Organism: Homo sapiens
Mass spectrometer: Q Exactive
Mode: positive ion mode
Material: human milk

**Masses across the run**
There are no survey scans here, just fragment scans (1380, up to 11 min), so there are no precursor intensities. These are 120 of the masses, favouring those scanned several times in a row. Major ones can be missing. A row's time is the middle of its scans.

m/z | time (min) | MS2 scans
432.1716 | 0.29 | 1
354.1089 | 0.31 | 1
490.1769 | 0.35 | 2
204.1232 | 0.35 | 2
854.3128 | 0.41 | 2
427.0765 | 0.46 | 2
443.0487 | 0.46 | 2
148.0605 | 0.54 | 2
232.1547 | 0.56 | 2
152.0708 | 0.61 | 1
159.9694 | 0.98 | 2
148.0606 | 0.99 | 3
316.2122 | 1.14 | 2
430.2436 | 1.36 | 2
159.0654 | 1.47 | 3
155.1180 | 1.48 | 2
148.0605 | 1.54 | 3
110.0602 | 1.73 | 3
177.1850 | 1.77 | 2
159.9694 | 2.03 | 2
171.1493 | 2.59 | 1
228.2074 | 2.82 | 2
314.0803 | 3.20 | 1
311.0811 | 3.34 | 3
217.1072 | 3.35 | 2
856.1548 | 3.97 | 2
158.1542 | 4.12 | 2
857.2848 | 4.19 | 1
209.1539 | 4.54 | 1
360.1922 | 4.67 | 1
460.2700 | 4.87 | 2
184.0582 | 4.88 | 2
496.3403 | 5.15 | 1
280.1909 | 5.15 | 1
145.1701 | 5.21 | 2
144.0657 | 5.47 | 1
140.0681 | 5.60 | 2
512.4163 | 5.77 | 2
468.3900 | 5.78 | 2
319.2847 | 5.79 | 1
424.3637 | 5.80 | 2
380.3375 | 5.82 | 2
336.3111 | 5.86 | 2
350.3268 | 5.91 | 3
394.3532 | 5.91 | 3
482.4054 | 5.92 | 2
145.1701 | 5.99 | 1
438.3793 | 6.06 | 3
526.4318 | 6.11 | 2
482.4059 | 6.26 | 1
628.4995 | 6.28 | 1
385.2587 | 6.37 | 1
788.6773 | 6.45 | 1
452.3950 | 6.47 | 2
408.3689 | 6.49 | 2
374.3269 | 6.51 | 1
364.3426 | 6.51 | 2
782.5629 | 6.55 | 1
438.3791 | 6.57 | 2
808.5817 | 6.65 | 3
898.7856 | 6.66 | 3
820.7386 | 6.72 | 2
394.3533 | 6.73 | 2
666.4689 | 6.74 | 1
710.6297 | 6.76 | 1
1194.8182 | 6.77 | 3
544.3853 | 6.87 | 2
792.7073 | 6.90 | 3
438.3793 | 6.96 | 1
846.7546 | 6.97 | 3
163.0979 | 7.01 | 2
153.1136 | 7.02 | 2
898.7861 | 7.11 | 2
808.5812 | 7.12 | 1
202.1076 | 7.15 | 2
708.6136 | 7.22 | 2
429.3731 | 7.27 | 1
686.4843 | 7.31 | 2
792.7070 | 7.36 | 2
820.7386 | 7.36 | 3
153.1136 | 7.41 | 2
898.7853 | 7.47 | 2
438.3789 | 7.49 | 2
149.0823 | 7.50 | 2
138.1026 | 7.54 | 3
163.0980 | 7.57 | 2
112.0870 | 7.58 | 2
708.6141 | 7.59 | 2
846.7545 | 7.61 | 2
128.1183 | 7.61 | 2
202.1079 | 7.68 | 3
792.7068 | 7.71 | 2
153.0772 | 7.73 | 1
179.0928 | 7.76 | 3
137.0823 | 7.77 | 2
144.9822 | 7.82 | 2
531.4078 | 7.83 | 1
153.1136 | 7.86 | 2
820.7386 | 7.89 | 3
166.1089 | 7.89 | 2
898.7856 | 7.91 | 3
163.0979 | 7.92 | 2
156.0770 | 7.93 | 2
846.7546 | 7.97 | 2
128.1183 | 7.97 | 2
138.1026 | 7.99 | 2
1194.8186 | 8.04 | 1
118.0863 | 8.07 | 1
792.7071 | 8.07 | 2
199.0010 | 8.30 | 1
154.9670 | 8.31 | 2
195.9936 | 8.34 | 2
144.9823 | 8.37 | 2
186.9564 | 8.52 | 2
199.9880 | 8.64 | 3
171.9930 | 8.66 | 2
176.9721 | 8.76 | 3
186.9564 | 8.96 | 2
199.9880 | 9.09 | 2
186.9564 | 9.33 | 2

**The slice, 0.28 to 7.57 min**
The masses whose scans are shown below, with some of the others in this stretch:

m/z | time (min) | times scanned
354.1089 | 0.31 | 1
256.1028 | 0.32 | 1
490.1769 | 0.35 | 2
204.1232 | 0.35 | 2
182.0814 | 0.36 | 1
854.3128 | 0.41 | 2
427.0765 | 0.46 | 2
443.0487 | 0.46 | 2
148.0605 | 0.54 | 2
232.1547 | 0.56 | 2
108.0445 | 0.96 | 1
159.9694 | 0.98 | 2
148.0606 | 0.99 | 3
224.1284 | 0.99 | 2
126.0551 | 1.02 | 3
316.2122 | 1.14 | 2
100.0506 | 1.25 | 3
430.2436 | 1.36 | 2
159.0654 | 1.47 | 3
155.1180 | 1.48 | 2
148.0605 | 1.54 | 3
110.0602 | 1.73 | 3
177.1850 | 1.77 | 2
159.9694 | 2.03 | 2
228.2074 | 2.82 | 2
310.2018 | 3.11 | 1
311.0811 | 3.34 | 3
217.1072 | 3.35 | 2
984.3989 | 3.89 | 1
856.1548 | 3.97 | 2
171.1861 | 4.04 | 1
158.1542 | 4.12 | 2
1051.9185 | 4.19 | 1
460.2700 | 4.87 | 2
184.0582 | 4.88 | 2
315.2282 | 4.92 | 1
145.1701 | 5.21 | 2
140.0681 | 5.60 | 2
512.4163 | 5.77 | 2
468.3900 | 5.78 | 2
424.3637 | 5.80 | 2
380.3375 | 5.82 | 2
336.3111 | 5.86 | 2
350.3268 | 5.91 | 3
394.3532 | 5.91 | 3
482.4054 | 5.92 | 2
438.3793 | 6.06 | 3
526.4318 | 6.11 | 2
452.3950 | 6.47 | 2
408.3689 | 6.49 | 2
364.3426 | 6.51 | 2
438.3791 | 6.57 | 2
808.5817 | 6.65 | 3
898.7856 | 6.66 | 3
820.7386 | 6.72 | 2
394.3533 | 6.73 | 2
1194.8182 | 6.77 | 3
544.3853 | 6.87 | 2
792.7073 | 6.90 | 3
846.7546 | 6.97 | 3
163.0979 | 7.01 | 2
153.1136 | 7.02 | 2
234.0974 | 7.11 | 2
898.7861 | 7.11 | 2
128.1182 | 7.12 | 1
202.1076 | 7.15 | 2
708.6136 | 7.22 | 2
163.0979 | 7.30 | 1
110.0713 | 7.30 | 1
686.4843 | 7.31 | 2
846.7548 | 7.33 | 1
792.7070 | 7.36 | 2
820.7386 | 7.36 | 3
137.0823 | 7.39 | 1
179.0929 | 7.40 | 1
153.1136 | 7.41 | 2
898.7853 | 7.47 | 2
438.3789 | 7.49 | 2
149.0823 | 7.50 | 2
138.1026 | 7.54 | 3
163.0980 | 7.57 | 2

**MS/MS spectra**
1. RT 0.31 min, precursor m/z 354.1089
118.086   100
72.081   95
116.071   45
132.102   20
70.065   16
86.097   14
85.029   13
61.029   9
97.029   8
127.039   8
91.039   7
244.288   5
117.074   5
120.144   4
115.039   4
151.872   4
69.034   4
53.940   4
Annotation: Level 4: C18H15N3O5 | [M+H]+.

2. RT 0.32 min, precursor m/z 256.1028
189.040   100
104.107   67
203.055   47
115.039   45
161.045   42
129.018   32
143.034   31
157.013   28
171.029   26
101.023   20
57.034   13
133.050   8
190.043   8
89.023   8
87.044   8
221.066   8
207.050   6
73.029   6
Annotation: Composition C8H18NO8+; not identified further.

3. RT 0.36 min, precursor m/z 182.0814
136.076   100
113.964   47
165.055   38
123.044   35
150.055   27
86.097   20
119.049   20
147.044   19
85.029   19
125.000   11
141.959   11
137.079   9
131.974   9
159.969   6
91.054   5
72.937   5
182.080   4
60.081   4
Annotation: Precursor loses NH3 to 165.055, CH4O to 150.055, H2O + NH3 to 147.044, CH2O2 to 136.076. [M+H]+ of C9H11NO3; probably Tyrosine, NC(Cc1ccc(O)cc1)C(=O)O or a near isomer.
Candidates for C9H11NO3 [M+H]+, with the chance of each:
Tyrosine, NC(Cc1ccc(O)cc1)C(=O)O 0.45
something else 0.55

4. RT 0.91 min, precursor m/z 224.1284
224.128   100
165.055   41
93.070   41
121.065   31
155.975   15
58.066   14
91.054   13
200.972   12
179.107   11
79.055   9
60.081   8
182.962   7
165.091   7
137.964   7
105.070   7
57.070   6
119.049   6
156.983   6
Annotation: Composition C12H18NO3+; not identified further.

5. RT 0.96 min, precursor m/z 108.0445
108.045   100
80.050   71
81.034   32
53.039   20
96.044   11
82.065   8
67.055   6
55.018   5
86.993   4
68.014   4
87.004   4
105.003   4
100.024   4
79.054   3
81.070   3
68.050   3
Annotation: Composition C6H6NO+; not identified further.
Candidates, with the chance of each:
3-amino-4-hydroxycyclohexa-2,5-dien-1-one, NC1=CC(=O)C=CC1O as [M+H-H2O]+ 0.18
Pyridine-3-carbaldehyde, O=Cc1cccnc1 as [M+H]+ 0.05
something else 0.77

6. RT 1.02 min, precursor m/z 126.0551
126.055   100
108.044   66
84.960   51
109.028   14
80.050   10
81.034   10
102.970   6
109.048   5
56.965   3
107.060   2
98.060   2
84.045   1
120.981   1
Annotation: Likely formula C6H7NO2 ([M+H]+, ion C6H8NO2+).
Candidates for C6H7NO2 [M+H]+, with the chance of each:
4-aminobenzene-1,3-diol, Nc1ccc(O)cc1O 0.11
4-Aminocatechol, Nc1ccc(O)c(O)c1 0.11
3-aminobenzene-1,2-diol, Nc1cccc(O)c1O 0.07
2-aminobenzene-1,3-diol, Nc1c(O)cccc1O 0.05
aminohydroquinone, Nc1cc(O)ccc1O 0.04
something else 0.62

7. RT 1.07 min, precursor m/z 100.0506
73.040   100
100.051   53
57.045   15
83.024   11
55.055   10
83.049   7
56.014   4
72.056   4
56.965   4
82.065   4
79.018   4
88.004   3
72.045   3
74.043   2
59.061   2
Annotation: Likely formula C3H5N3O ([M+H]+, ion C3H6N3O+).
Candidates for C3H5N3O [M+H]+, with the chance of each:
cyanomethylurea, N#CCNC(N)=O 0.13
5-amino-1H-imidazol-4-ol, Nc1[nH]cnc1O 0.07
N=C1OC(=N)C1N (in silico) 0.06
4-amino-1,3-dihydroimidazol-2-one, Nc1c[nH]c(=O)[nH]1 0.05
2,5-dihydro-1H-1,3,5-triazin-6-one, O=C1NC=NCN1 0.05
something else 0.64

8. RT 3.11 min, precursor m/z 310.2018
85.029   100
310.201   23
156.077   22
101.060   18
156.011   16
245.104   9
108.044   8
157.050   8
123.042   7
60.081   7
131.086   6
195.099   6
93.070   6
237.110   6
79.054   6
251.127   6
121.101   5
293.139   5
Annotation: Level 3: CAR 10:3 | C17H27NO4 | [M+H]+.

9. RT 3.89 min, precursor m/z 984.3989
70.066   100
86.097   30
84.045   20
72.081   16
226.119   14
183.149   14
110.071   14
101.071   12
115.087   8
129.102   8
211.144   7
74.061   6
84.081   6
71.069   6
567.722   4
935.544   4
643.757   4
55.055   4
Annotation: Fragments with one fitting formula: 110.071 C5H8N3+, 86.097 C5H12N+, 84.045 C4H6NO+, 72.081 C4H10N+, 70.066 C4H8N+. Possible markers: 86.097 (leucine or isoleucine immonium), 84.045 (glutamate or glutamine fragment), 70.066 (proline immonium).

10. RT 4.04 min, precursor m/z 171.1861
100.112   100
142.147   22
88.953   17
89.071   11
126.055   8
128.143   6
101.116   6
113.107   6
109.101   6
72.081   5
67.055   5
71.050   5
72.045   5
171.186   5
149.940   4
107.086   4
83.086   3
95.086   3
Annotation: Likely formula C10H22N2 ([M+H]+, ion C10H23N2+).

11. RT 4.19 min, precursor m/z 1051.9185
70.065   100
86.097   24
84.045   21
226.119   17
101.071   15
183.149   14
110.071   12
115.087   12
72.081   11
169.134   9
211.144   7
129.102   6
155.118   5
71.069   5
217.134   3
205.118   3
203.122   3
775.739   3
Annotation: Fragments with one fitting formula: 110.071 C5H8N3+, 101.071 C4H9N2O+, 86.097 C5H12N+, 84.045 C4H6NO+, 70.065 C4H8N+. Possible markers: 86.097 (leucine or isoleucine immonium), 84.045 (glutamate or glutamine fragment), 70.065 (proline immonium).

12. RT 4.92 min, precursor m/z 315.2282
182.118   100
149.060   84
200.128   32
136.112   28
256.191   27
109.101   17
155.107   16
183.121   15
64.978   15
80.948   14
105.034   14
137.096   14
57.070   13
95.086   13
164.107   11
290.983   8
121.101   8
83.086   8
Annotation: Likely formula C16H27NO4 ([M+NH4]+, ion C16H31N2O4+).

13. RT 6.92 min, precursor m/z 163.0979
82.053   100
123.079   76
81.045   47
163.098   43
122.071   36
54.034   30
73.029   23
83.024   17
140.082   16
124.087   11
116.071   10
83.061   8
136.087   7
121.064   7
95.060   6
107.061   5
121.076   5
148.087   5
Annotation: Composition C8H11N4+; not identified further.

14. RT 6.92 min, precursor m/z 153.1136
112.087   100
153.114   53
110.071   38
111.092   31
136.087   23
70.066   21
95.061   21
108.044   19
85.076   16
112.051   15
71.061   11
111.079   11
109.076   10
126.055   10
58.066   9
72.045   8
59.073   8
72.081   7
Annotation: Composition C7H13N4+; not identified further.

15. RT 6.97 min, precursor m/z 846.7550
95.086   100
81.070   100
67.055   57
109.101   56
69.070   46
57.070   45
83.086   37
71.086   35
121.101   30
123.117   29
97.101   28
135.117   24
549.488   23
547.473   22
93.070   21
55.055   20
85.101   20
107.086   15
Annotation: Lipid: TG 50:3 (C53H96O6, [M+NH4]+).

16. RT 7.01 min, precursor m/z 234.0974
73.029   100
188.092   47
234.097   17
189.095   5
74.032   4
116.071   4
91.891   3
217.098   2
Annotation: Composition C9H16NO6+; not identified further. Class: Carboxylic acids and derivatives.
Candidates for C9H15NO6 [M+H]+, with the chance of each:
2-[bis(2-formyloxyethyl)amino]ethyl formate, O=COCCN(CCOC=O)CCOC=O 0.42
3-[bis(2-formyloxyethyl)amino]propanoic acid, O=COCCN(CCOC=O)CCC(=O)O 0.05
3-[bis(2-carboxyethyl)amino]propanoic acid, O=C(O)CCN(CCC(=O)O)CCC(=O)O 0.04
something else 0.49

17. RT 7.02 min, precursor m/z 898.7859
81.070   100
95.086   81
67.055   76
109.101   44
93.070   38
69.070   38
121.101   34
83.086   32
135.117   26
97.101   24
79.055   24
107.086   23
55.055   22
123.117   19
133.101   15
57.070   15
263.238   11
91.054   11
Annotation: Likely formula C57H100O6 ([M+NH4]+, ion C57H104NO6+). Class: Glycerolipids.

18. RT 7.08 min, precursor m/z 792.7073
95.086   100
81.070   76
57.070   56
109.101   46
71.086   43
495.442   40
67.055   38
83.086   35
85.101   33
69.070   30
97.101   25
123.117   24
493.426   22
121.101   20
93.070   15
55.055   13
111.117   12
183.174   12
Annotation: Level 3: TG 46:2 | C49H90O6 | [M+NH4]+. Sum composition; the individual chains are not resolved.

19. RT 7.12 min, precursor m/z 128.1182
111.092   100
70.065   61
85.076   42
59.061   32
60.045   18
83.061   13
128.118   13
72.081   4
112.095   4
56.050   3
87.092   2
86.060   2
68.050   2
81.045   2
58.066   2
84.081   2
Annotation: Composition C6H14N3+; not identified further.
Candidates for C6H13N3 [M+H]+, with the chance of each:
2-(2-methyl-4,5-dihydroimidazol-1-yl)ethanamine, CC1=NCCN1CCN 0.10
something else 0.90

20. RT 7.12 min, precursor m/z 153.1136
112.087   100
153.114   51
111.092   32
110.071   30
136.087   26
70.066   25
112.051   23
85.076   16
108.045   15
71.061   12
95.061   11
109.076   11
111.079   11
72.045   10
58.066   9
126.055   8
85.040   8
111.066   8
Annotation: Composition C7H13N4+; not identified further.

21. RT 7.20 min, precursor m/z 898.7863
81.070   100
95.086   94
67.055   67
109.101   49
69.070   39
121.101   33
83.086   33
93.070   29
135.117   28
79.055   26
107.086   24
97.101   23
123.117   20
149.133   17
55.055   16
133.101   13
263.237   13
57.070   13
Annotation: Likely formula C57H100O6 ([M+NH4]+, ion C57H104NO6+).

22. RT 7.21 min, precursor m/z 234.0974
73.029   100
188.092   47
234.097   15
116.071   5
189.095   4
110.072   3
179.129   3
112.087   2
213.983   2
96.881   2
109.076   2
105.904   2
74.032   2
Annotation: Composition C9H16NO6+; not identified further. Class: Carboxylic acids and derivatives.
Candidates for C9H15NO6 [M+H]+, with the chance of each:
2-[bis(2-formyloxyethyl)amino]ethyl formate, O=COCCN(CCOC=O)CCOC=O 0.42
3-[bis(2-formyloxyethyl)amino]propanoic acid, O=COCCN(CCOC=O)CCC(=O)O 0.05
3-[bis(2-carboxyethyl)amino]propanoic acid, O=C(O)CCN(CCC(=O)O)CCC(=O)O 0.04
something else 0.49

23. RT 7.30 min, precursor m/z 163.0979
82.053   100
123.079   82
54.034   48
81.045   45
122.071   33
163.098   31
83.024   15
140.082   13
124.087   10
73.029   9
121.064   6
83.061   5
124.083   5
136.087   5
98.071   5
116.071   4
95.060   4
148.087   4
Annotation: Composition C8H11N4+; not identified further.

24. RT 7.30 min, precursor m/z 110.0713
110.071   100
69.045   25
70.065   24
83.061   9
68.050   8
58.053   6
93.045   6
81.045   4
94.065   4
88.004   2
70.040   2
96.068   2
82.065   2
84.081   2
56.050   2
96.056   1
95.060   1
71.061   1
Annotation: Composition C5H8N3+; not identified further.

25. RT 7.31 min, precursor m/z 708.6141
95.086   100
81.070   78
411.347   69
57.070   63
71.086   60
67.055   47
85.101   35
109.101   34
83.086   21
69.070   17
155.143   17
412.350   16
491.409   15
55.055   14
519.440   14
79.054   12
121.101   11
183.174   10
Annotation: Lipid: TG 40:2 (C43H78O6, [M+NH4]+).

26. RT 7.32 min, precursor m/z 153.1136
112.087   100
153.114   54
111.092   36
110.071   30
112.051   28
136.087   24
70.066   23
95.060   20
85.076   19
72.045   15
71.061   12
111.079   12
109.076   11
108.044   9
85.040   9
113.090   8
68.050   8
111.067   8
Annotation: Composition C7H13N4+; not identified further.

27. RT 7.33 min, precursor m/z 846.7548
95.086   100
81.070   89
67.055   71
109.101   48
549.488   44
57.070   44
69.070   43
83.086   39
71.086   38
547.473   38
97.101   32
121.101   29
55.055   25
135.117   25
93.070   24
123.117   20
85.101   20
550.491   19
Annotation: Level 3: TG 50:3 | C53H96O6 | [M+NH4]+.

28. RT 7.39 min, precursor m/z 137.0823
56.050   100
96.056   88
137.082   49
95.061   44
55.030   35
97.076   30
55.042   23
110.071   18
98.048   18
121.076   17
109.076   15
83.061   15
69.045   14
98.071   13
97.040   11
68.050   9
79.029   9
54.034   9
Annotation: Composition C6H9N4+; not identified further.

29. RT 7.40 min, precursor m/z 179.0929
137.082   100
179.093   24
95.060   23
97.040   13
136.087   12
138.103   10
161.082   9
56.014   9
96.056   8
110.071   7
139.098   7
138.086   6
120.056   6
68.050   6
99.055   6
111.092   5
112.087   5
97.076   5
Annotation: Composition C8H11N4O+; not identified further.

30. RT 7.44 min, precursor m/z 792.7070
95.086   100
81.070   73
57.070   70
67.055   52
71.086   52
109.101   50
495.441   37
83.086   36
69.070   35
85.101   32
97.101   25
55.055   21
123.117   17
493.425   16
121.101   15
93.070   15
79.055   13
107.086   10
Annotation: Tentative composition C49H94NO6+.

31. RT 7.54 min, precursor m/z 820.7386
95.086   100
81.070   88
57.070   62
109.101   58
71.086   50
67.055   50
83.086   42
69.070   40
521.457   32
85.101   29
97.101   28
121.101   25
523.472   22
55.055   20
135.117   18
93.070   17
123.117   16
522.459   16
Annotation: triacylglycerol; TG 48:2; C51H94O6; [M+NH4]+. Sum composition; the individual chains are not resolved.

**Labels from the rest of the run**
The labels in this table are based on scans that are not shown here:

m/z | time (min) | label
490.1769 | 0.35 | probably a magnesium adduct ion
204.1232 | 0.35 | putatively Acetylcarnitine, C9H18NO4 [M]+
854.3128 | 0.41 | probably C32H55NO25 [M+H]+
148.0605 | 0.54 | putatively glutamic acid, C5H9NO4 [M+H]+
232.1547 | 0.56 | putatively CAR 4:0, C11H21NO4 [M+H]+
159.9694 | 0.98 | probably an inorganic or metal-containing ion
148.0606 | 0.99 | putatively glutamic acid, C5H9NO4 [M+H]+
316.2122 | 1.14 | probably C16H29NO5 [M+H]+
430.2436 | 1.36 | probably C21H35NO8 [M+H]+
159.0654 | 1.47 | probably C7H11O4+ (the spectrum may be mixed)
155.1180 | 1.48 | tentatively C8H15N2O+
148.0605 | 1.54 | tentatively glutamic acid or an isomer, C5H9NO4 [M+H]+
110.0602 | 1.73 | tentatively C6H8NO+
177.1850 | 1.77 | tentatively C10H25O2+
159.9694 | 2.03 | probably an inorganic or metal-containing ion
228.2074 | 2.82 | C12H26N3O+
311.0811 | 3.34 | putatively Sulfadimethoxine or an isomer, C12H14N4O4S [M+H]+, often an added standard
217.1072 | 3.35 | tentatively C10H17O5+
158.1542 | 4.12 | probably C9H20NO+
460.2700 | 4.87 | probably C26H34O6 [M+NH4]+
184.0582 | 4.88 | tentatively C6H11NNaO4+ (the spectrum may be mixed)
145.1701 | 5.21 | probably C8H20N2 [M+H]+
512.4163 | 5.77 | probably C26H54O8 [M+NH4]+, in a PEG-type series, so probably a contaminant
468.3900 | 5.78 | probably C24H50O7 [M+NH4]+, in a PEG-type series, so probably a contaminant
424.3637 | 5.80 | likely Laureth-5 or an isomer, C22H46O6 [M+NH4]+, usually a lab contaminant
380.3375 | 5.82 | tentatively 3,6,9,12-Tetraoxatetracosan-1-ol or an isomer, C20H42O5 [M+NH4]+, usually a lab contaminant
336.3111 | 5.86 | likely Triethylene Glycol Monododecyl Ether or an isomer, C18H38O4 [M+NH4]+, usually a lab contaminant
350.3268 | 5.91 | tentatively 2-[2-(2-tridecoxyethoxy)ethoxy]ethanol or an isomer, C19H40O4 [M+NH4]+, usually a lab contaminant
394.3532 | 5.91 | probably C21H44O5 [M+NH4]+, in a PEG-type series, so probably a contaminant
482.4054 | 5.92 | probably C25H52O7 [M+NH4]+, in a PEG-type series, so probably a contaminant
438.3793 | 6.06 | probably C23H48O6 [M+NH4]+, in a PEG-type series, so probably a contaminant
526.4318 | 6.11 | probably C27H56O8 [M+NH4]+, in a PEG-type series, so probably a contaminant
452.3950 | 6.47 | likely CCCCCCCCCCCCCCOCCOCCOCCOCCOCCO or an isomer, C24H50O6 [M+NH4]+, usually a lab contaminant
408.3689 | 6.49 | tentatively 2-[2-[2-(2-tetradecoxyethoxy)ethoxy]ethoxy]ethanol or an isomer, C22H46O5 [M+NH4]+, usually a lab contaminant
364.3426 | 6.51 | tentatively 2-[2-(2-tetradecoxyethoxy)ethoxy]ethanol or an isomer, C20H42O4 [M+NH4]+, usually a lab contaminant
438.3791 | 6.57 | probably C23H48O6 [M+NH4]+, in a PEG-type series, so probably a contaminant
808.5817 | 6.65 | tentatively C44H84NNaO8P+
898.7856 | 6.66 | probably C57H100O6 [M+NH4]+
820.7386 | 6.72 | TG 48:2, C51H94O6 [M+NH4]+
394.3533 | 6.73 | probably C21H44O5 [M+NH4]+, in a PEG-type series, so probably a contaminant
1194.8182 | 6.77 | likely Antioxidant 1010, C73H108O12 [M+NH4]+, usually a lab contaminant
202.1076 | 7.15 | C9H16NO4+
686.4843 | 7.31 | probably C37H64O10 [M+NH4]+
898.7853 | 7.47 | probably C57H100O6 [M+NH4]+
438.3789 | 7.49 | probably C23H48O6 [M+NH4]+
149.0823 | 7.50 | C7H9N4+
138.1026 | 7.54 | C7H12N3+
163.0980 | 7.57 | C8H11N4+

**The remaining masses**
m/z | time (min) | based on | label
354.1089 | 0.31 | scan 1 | probably C18H15N3O5 [M+H]+
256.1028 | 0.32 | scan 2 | C8H18NO8+
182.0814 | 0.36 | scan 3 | likely Tyrosine or an isomer, C9H11NO3 [M+H]+
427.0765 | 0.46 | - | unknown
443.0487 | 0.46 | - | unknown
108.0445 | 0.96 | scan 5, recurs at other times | C6H6NO+ (perhaps background, or a peak's tail)
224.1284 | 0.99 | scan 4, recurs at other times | C12H18NO3+ (perhaps background, or a peak's tail)
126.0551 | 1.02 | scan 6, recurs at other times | probably C6H7NO2 [M+H]+ (perhaps background, or a peak's tail)
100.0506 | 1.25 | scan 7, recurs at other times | probably C3H5N3O [M+H]+ (perhaps background, or a peak's tail)
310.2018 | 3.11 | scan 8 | CAR 10:3, C17H27NO4 [M+H]+
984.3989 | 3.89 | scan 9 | unknown
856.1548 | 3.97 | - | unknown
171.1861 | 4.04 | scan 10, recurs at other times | probably C10H22N2 [M+H]+ (perhaps background, or a peak's tail)
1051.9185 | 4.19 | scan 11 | unknown
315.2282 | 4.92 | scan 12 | probably C16H27NO4 [M+NH4]+
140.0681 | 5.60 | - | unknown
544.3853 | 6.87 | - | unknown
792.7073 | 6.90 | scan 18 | TG 46:2, C49H90O6 [M+NH4]+
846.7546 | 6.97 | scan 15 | TG 50:3, C53H96O6 [M+NH4]+
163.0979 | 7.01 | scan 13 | C8H11N4+
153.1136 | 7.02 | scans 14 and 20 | C7H13N4+
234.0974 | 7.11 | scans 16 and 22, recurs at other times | C9H16NO6+ (perhaps background, or a peak's tail)
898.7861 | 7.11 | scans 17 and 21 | probably C57H100O6 [M+NH4]+
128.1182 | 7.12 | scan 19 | C6H14N3+
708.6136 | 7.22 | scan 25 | TG 40:2, C43H78O6 [M+NH4]+
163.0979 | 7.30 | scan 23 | C8H11N4+
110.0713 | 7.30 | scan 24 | C5H8N3+
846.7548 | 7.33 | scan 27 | TG 50:3, C53H96O6 [M+NH4]+
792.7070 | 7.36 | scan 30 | tentatively C49H94NO6+
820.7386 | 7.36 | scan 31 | TG 48:2, C51H94O6 [M+NH4]+
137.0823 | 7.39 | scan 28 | C6H9N4+
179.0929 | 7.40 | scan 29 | C8H11N4O+
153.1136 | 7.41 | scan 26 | C7H13N4+